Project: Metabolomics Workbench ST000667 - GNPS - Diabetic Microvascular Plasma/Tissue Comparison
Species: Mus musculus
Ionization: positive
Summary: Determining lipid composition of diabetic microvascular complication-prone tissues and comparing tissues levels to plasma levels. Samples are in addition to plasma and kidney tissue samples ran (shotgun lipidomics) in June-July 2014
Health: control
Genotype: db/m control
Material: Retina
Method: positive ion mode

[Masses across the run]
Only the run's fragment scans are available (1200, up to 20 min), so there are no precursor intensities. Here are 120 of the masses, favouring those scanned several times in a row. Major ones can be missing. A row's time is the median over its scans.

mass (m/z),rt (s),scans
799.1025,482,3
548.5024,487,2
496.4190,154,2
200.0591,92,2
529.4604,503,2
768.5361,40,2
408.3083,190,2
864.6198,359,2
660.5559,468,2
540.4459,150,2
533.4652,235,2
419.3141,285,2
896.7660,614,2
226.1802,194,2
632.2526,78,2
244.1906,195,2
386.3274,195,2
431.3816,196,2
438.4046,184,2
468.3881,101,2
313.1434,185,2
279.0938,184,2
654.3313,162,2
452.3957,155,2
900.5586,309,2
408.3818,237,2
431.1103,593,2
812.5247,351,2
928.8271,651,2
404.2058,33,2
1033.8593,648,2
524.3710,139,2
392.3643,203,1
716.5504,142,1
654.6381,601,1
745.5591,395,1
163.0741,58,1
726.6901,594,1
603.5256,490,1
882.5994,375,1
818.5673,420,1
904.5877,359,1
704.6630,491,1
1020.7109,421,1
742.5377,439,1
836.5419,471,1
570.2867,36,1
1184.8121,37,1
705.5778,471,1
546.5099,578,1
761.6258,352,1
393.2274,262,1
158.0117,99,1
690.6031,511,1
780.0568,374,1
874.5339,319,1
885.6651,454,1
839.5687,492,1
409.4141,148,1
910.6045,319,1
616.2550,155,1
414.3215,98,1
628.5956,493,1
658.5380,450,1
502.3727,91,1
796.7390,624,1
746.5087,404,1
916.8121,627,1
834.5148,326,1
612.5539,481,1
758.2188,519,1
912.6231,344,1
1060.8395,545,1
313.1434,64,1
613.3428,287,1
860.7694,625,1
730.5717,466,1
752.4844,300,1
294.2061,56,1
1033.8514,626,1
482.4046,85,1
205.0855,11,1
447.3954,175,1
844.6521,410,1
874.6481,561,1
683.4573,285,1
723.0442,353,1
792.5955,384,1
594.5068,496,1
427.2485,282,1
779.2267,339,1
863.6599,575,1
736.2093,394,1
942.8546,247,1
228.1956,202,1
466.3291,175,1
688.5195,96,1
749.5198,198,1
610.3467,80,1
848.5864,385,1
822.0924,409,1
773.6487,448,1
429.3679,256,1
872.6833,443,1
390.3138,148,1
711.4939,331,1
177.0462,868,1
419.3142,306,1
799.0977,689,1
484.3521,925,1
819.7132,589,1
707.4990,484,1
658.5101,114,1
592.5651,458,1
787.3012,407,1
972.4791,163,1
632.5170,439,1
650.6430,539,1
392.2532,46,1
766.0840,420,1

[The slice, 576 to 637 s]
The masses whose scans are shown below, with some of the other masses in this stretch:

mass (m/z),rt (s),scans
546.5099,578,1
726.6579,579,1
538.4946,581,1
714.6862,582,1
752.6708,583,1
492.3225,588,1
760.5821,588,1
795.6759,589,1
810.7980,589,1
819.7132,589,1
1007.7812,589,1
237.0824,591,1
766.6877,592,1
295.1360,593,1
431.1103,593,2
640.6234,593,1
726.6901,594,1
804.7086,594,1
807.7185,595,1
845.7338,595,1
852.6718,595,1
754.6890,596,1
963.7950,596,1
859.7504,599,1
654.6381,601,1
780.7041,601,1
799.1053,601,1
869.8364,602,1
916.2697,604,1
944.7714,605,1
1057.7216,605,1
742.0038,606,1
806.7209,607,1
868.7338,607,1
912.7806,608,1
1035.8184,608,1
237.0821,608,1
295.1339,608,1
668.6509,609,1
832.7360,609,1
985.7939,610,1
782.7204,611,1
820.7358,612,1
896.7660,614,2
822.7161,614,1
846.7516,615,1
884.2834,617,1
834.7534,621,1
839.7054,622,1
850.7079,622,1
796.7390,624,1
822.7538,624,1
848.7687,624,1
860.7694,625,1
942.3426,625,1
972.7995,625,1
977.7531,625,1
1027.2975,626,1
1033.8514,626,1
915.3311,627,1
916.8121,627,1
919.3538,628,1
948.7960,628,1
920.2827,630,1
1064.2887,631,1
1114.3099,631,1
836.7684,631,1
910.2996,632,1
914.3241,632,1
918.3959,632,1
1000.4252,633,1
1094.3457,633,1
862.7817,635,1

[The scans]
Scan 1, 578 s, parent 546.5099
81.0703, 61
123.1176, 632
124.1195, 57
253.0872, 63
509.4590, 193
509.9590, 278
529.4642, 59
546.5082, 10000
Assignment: Low-mass fragments fit 123.1176 C9H15+, 81.0703 C6H9+.

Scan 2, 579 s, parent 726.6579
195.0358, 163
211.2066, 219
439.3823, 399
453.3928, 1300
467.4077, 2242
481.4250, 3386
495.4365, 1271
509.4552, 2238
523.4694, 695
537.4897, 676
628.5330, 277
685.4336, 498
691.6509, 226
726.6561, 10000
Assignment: triacylglycerol; TG 41:0; C44H84O6; [M+NH4]+.
Peak formulas, by exact mass: 211.2066 C14H27O+ | 453.3928 C28H53O4+ | 467.4077 C29H55O4+ | 481.4250 C30H57O4+ | 509.4552 C32H61O4+ | 523.4694 C33H63O4+ | 537.4897 C34H65O4+ | 726.6561 C44H88NO6+ (precursor)

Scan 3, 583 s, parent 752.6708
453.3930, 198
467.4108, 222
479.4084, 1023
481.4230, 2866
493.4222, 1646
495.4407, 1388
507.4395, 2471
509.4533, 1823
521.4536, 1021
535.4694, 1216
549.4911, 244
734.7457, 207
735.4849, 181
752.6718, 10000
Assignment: [M+NH4]+ of TG 43:1, C46H86O6 (rule-based lipid annotation).
Peak formulas, by exact mass: 453.3930 C28H53O4+ | 467.4108 C29H55O4+ | 479.4084 C30H55O4+ | 481.4230 C30H57O4+ | 495.4407 C31H59O4+ | 507.4395 C32H59O4+ | 535.4694 C34H63O4+ | 549.4911 C35H65O4+ | 752.6718 C46H90NO6+ (precursor)

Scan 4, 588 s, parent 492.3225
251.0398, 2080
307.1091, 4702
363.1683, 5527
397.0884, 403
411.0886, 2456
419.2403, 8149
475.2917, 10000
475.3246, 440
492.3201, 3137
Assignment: Tentative composition C28H47NO4P+. The call may need more than this one scan.

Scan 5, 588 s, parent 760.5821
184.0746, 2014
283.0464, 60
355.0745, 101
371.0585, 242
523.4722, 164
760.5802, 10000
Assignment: phosphatidylcholine; PC 34:1; C42H82NO8P; [M+H]+.
Peak formulas, by exact mass: 523.4722 C33H63O4+ | 760.5802 C42H83NO8P+ (precursor)

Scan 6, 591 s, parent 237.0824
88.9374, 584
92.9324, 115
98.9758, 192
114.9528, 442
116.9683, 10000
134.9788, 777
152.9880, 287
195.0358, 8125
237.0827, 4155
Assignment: Likely inorganic or metal-containing ion.

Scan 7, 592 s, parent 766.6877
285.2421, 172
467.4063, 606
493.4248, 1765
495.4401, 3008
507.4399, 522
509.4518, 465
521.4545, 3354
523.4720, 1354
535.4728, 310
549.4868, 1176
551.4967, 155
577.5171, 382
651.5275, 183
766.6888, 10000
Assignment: Level 3: TG 44:1 | C47H88O6 | [M+NH4]+. Sum composition; the individual chains are not resolved.
Peak formulas, by exact mass: 285.2421 C17H33O3+ | 493.4248 C31H57O4+ | 495.4401 C31H59O4+ | 507.4399 C32H59O4+ | 521.4545 C33H61O4+ | 523.4720 C33H63O4+ | 535.4728 C34H63O4+ | 549.4868 C35H65O4+ | 577.5171 C37H69O4+ | 766.6888 C47H92NO6+ (precursor)

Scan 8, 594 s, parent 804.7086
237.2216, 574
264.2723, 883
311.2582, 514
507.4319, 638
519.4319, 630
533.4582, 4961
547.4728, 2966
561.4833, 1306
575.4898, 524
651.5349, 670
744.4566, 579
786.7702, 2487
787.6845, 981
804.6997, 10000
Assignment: Level 3: TG 47:3 | C50H90O6 | [M+NH4]+.
Peak formulas, by exact mass: 237.2216 C16H29O+ | 311.2582 C19H35O3+ | 533.4582 C34H61O4+ | 547.4728 C35H63O4+ | 575.4898 C36H65NO4+• | 787.6845 C50H91O6+ loss of NH3 | 804.6997 C50H94NO6+ (precursor)

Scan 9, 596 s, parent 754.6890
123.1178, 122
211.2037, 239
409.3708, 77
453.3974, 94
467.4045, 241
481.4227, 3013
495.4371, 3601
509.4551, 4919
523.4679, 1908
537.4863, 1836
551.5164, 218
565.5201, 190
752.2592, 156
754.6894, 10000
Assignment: [M+NH4]+ of TG 43:0, C46H88O6 (rule-based lipid annotation).
Peak formulas, by exact mass: 481.4227 C30H57O4+ | 509.4551 C32H61O4+ | 537.4863 C34H65O4+ | 754.6894 C46H92NO6+ (precursor)

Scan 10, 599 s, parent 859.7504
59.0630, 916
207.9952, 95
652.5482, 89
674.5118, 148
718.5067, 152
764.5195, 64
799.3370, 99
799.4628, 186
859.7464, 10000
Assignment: Tentative composition C54H100NO6+. What was isolated is the M+1 isotope of that ion.

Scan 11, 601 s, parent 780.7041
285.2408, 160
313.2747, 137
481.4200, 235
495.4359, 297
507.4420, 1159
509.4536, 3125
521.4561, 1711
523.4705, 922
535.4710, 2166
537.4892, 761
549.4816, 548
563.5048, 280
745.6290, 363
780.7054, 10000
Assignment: Level 3: TG 45:1 | C48H90O6 | [M+NH4]+.
Peak formulas, by exact mass: 313.2747 C19H37O3+ | 507.4420 C32H59O4+ | 521.4561 C33H61O4+ | 523.4705 C33H63O4+ | 535.4710 C34H63O4+ | 537.4892 C34H65O4+ | 563.5048 C36H67O4+ | 780.7054 C48H94NO6+ (precursor)

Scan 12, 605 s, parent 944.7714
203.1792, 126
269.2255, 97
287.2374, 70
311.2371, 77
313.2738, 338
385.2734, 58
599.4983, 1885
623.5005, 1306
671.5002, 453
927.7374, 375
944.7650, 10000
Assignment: The ion is C61H102NO6+.

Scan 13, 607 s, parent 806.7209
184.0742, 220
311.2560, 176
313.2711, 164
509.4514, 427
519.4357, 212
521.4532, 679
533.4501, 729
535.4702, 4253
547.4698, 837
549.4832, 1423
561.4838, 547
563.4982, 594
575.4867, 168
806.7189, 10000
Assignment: triacylglycerol; TG 47:2; C50H92O6; [M+NH4]+.
Peak formulas, by exact mass: 535.4702 C34H63O4+ | 547.4698 C35H63O4+ | 806.7189 C50H96NO6+ (precursor)

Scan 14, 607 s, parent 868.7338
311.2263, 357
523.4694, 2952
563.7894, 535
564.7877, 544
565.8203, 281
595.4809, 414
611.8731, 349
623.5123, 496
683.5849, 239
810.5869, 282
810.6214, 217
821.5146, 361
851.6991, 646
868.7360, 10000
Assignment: Tentative composition C55H98NO6+.
Peak formulas, by exact mass: 311.2263 C21H29NO+• | 523.4694 C33H63O4+ | 595.4809 C35H65NO6+• | 623.5123 C37H69NO6+• | 868.7360 C55H98NO6+ (precursor)

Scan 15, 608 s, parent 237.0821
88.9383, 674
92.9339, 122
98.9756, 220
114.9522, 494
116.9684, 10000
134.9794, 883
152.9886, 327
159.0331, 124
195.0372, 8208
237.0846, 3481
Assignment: Likely inorganic or metal-containing ion.

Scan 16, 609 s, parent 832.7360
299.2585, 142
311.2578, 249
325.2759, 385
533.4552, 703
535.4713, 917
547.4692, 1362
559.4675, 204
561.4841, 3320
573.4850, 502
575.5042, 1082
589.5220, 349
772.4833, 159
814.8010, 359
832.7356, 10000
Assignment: triacylglycerol; TG 49:3; C52H94O6; [M+NH4]+.
Peak formulas, by exact mass: 299.2585 C18H35O3+ | 311.2578 C19H35O3+ | 325.2759 C23H35N+• | 533.4552 C34H61O4+ | 535.4713 C34H63O4+ | 573.4850 C37H65O4+ | 575.5042 C37H67O4+ | 589.5220 C38H69O4+ | 832.7356 C52H98NO6+ (precursor)

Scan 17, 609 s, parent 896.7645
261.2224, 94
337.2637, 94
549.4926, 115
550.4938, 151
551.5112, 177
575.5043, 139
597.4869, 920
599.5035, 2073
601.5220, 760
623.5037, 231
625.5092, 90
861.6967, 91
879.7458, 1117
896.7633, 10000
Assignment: [M+NH4]+ of TG 54:6, C57H98O6 (rule-based lipid annotation).
Peak formulas, by exact mass: 261.2224 C18H29O+ | 575.5043 C37H67O4+ | 597.4869 C39H65O4+ | 599.5035 C39H67O4+ | 601.5220 C39H69O4+ | 623.5037 C41H67O4+ | 879.7458 C57H99O6+ loss of NH3 | 896.7633 C57H102NO6+ (precursor)

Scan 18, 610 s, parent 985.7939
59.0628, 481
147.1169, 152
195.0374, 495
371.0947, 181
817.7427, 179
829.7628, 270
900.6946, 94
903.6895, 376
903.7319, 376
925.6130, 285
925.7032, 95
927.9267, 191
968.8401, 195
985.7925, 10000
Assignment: Tentative composition C63H105N2O6+. Another ion of the same compound would help confirm this.

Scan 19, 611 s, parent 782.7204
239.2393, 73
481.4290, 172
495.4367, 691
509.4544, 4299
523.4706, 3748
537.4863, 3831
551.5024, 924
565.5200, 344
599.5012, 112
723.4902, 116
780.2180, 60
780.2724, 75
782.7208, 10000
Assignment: Level 3: TG 45:0 | C48H92O6 | [M+NH4]+.
Peak formulas, by exact mass: 509.4544 C32H61O4+ | 523.4706 C33H63O4+ | 537.4863 C34H65O4+ | 551.5024 C35H67O4+ | 565.5200 C36H69O4+ | 782.7208 C48H96NO6+ (precursor)

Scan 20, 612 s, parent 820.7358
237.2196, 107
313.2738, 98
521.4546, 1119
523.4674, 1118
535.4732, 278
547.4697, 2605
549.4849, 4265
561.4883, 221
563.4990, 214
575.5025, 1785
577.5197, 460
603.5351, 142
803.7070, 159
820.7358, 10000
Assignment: Lipid: TG 48:2 (C51H94O6, [M+NH4]+).
Peak formulas, by exact mass: 521.4546 C33H61O4+ | 535.4732 C34H63O4+ | 547.4697 C35H63O4+ | 561.4883 C36H65O4+ | 575.5025 C37H67O4+ | 577.5197 C37H69O4+ | 820.7358 C51H98NO6+ (precursor)

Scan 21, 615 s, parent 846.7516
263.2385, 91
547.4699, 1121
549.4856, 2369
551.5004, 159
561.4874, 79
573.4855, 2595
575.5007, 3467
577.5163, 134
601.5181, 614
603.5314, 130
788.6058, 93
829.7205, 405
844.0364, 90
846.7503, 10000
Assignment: Level 3: TG 50:3 | C53H96O6 | [M+NH4]+.
Peak formulas, by exact mass: 547.4699 C35H63O4+ | 549.4856 C35H65O4+ | 573.4855 C37H65O4+ | 575.5007 C37H67O4+ | 601.5181 C39H69O4+ | 846.7503 C53H100NO6+ (precursor)

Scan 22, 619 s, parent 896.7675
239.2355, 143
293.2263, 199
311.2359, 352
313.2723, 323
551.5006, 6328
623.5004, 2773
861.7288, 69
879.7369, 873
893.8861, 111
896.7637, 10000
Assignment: triacylglycerol; TG 54:6; C57H98O6; [M+NH4]+. Only the total of carbons and double bonds is known.
Peak formulas, by exact mass: 311.2359 C22H31O+ | 313.2723 C19H37O3+ | 551.5006 C35H67O4+ | 623.5004 C41H67O4+ | 896.7637 C57H102NO6+ (precursor)

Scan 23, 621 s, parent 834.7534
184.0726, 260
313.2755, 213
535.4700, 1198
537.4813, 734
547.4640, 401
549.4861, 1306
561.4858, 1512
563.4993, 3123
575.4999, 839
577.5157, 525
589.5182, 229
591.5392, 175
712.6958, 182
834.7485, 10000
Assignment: triacylglycerol; TG 49:2; C52H96O6; [M+NH4]+.
Peak formulas, by exact mass: 313.2755 C19H37O3+ | 535.4700 C34H63O4+ | 549.4861 C35H65O4+ | 561.4858 C36H65O4+ | 589.5182 C38H69O4+ | 712.6958 C48H90NO2+ | 834.7485 C52H100NO6+ (precursor)

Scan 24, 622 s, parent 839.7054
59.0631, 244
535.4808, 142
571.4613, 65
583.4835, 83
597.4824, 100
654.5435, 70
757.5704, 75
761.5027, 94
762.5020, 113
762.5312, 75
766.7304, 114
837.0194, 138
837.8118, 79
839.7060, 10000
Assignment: The ion is C52H96NaO6+. Another ion of the same compound would help confirm this.

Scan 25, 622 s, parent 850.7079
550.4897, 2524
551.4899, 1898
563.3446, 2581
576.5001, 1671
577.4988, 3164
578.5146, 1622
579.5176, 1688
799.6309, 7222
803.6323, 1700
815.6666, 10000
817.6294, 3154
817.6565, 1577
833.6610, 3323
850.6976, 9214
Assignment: Tentative composition C49H97NNaO8+. Another ion of the same compound would help confirm this.

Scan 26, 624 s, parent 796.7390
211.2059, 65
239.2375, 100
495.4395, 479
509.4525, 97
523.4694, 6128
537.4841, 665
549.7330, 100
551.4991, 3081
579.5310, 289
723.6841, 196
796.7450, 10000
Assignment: Level 3: TG 46:0 | C49H94O6 | [M+NH4]+.
Peak formulas, by exact mass: 495.4395 C31H59O4+ | 523.4694 C33H63O4+ | 796.7450 C49H98NO6+ (precursor)

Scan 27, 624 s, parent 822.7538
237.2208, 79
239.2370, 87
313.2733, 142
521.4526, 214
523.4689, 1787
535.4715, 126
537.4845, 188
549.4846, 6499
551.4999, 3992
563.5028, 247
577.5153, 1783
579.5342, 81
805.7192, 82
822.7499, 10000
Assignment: [M+NH4]+ of TG 48:1, C51H96O6 (rule-based lipid annotation).

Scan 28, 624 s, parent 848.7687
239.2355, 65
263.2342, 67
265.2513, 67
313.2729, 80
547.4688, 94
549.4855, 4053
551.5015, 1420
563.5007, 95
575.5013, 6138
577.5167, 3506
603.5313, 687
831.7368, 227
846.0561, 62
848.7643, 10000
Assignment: Lipid: TG 50:2 (C53H98O6, [M+NH4]+).
Peak formulas, by exact mass: 549.4855 C35H65O4+ | 551.5015 C35H67O4+ | 575.5013 C37H67O4+ | 577.5167 C37H69O4+ | 848.7643 C53H102NO6+ (precursor)

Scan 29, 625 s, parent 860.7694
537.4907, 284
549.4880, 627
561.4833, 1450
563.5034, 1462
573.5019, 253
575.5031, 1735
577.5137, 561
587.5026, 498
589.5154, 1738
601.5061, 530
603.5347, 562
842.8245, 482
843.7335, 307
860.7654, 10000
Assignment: The ion is C54H102NO6+.
Peak formulas, by exact mass: 537.4907 C34H65O4+ | 549.4880 C35H65O4+ | 563.5034 C36H67O4+ | 575.5031 C37H67O4+ | 587.5026 C38H67O4+ | 601.5061 C38H67NO4+• | 603.5347 C39H71O4+ | 860.7654 C54H102NO6+ (precursor)

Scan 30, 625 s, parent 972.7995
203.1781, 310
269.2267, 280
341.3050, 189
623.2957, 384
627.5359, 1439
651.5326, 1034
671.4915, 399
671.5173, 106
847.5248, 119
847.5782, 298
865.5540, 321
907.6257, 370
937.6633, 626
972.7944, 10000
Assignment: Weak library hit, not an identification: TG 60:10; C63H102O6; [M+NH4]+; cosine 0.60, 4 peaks.

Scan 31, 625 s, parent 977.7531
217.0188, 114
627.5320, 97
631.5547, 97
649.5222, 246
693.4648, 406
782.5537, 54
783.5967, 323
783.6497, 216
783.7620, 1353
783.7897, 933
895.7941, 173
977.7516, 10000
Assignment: Tentative composition C63H102NaO6+.

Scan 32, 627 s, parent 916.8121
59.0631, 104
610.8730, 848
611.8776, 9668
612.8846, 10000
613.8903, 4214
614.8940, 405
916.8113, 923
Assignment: Tentative composition C58H108NO6+. What was isolated is the M+2 isotope of that ion.

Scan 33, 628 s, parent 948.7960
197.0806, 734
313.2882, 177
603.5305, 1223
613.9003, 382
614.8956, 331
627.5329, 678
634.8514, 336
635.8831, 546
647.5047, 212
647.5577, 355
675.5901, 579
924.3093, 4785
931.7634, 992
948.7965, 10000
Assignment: Tentative composition C61H106NO6+. A better scan would help confirm this.

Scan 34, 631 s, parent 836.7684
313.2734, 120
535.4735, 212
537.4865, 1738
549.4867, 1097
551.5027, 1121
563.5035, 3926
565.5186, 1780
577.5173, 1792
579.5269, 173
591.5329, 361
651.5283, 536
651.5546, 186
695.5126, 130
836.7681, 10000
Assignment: [M+NH4]+ of TG 49:1, C52H98O6 (rule-based lipid annotation).
Peak formulas, by exact mass: 535.4735 C34H63O4+ | 537.4865 C34H65O4+ | 549.4867 C35H65O4+ | 551.5027 C35H67O4+ | 563.5035 C36H67O4+ | 565.5186 C36H69O4+ | 577.5173 C37H69O4+ | 591.5329 C38H71O4+ | 651.5546 C40H75O6+ | 836.7681 C52H102NO6+ (precursor)

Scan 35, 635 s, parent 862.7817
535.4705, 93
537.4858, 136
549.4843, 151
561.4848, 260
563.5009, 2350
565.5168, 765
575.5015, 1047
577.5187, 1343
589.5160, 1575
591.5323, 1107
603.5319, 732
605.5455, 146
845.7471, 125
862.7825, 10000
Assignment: Level 3: TG 51:2 | C54H100O6 | [M+NH4]+.
Peak formulas, by exact mass: 537.4858 C34H65O4+ | 563.5009 C36H67O4+ | 565.5168 C36H69O4+ | 575.5015 C37H67O4+ | 577.5187 C37H69O4+ | 589.5160 C38H69O4+ | 591.5323 C38H71O4+ | 603.5319 C39H71O4+ | 862.7825 C54H104NO6+ (precursor)

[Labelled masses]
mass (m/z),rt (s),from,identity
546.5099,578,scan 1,unassigned
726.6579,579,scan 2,"TG 41:0, C44H84O6 [M+NH4]+"
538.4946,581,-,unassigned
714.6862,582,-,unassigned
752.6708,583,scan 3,"TG 43:1, C46H86O6 [M+NH4]+"
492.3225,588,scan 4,tentatively C28H47NO4P+
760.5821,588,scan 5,"PC 34:1, C42H82NO8P [M+H]+"
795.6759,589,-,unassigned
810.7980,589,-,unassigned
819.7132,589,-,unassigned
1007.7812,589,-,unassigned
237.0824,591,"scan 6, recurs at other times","probably an inorganic or metal-containing ion (perhaps background, or a peak's tail)"
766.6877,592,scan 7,"TG 44:1, C47H88O6 [M+NH4]+"
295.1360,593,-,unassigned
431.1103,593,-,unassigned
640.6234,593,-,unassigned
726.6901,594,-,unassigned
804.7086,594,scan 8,"TG 47:3, C50H90O6 [M+NH4]+"
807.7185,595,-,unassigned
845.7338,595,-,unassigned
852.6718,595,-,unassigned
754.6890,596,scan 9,"TG 43:0, C46H88O6 [M+NH4]+"
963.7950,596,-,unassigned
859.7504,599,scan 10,perhaps an isotope peak of C54H100NO6+
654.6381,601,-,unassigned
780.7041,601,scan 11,"TG 45:1, C48H90O6 [M+NH4]+"
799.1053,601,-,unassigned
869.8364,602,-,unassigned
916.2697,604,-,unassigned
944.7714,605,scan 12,probably C61H102NO6+
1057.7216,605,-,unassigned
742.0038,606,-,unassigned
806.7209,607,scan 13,"TG 47:2, C50H92O6 [M+NH4]+"
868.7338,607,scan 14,tentatively C55H98NO6+
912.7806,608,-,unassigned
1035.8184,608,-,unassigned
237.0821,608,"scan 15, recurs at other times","probably an inorganic or metal-containing ion (perhaps background, or a peak's tail)"
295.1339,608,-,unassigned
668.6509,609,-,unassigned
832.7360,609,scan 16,"TG 49:3, C52H94O6 [M+NH4]+"
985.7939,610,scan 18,tentatively C63H105N2O6+
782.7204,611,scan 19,"TG 45:0, C48H92O6 [M+NH4]+"
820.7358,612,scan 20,"TG 48:2, C51H94O6 [M+NH4]+"
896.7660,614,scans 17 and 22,"TG 54:6, C57H98O6 [M+NH4]+"
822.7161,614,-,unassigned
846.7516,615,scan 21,"TG 50:3, C53H96O6 [M+NH4]+"
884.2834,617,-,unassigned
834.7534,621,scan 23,"TG 49:2, C52H96O6 [M+NH4]+"
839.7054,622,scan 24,probably C52H96NaO6+
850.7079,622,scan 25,tentatively C49H97NNaO8+
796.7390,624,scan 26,"TG 46:0, C49H94O6 [M+NH4]+"
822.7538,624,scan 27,"TG 48:1, C51H96O6 [M+NH4]+"
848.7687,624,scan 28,"TG 50:2, C53H98O6 [M+NH4]+"
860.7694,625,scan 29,C54H102NO6+
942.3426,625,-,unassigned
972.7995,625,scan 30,unassigned
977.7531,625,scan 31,tentatively C63H102NaO6+
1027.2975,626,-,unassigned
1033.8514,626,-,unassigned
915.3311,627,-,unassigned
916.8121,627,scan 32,perhaps an isotope peak of C58H108NO6+
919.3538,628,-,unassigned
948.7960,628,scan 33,tentatively C61H106NO6+
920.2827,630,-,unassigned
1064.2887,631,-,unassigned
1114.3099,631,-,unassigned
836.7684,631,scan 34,"TG 49:1, C52H98O6 [M+NH4]+"
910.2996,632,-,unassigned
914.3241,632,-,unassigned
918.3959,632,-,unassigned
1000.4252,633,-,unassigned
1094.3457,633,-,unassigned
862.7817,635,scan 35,"TG 51:2, C54H100O6 [M+NH4]+"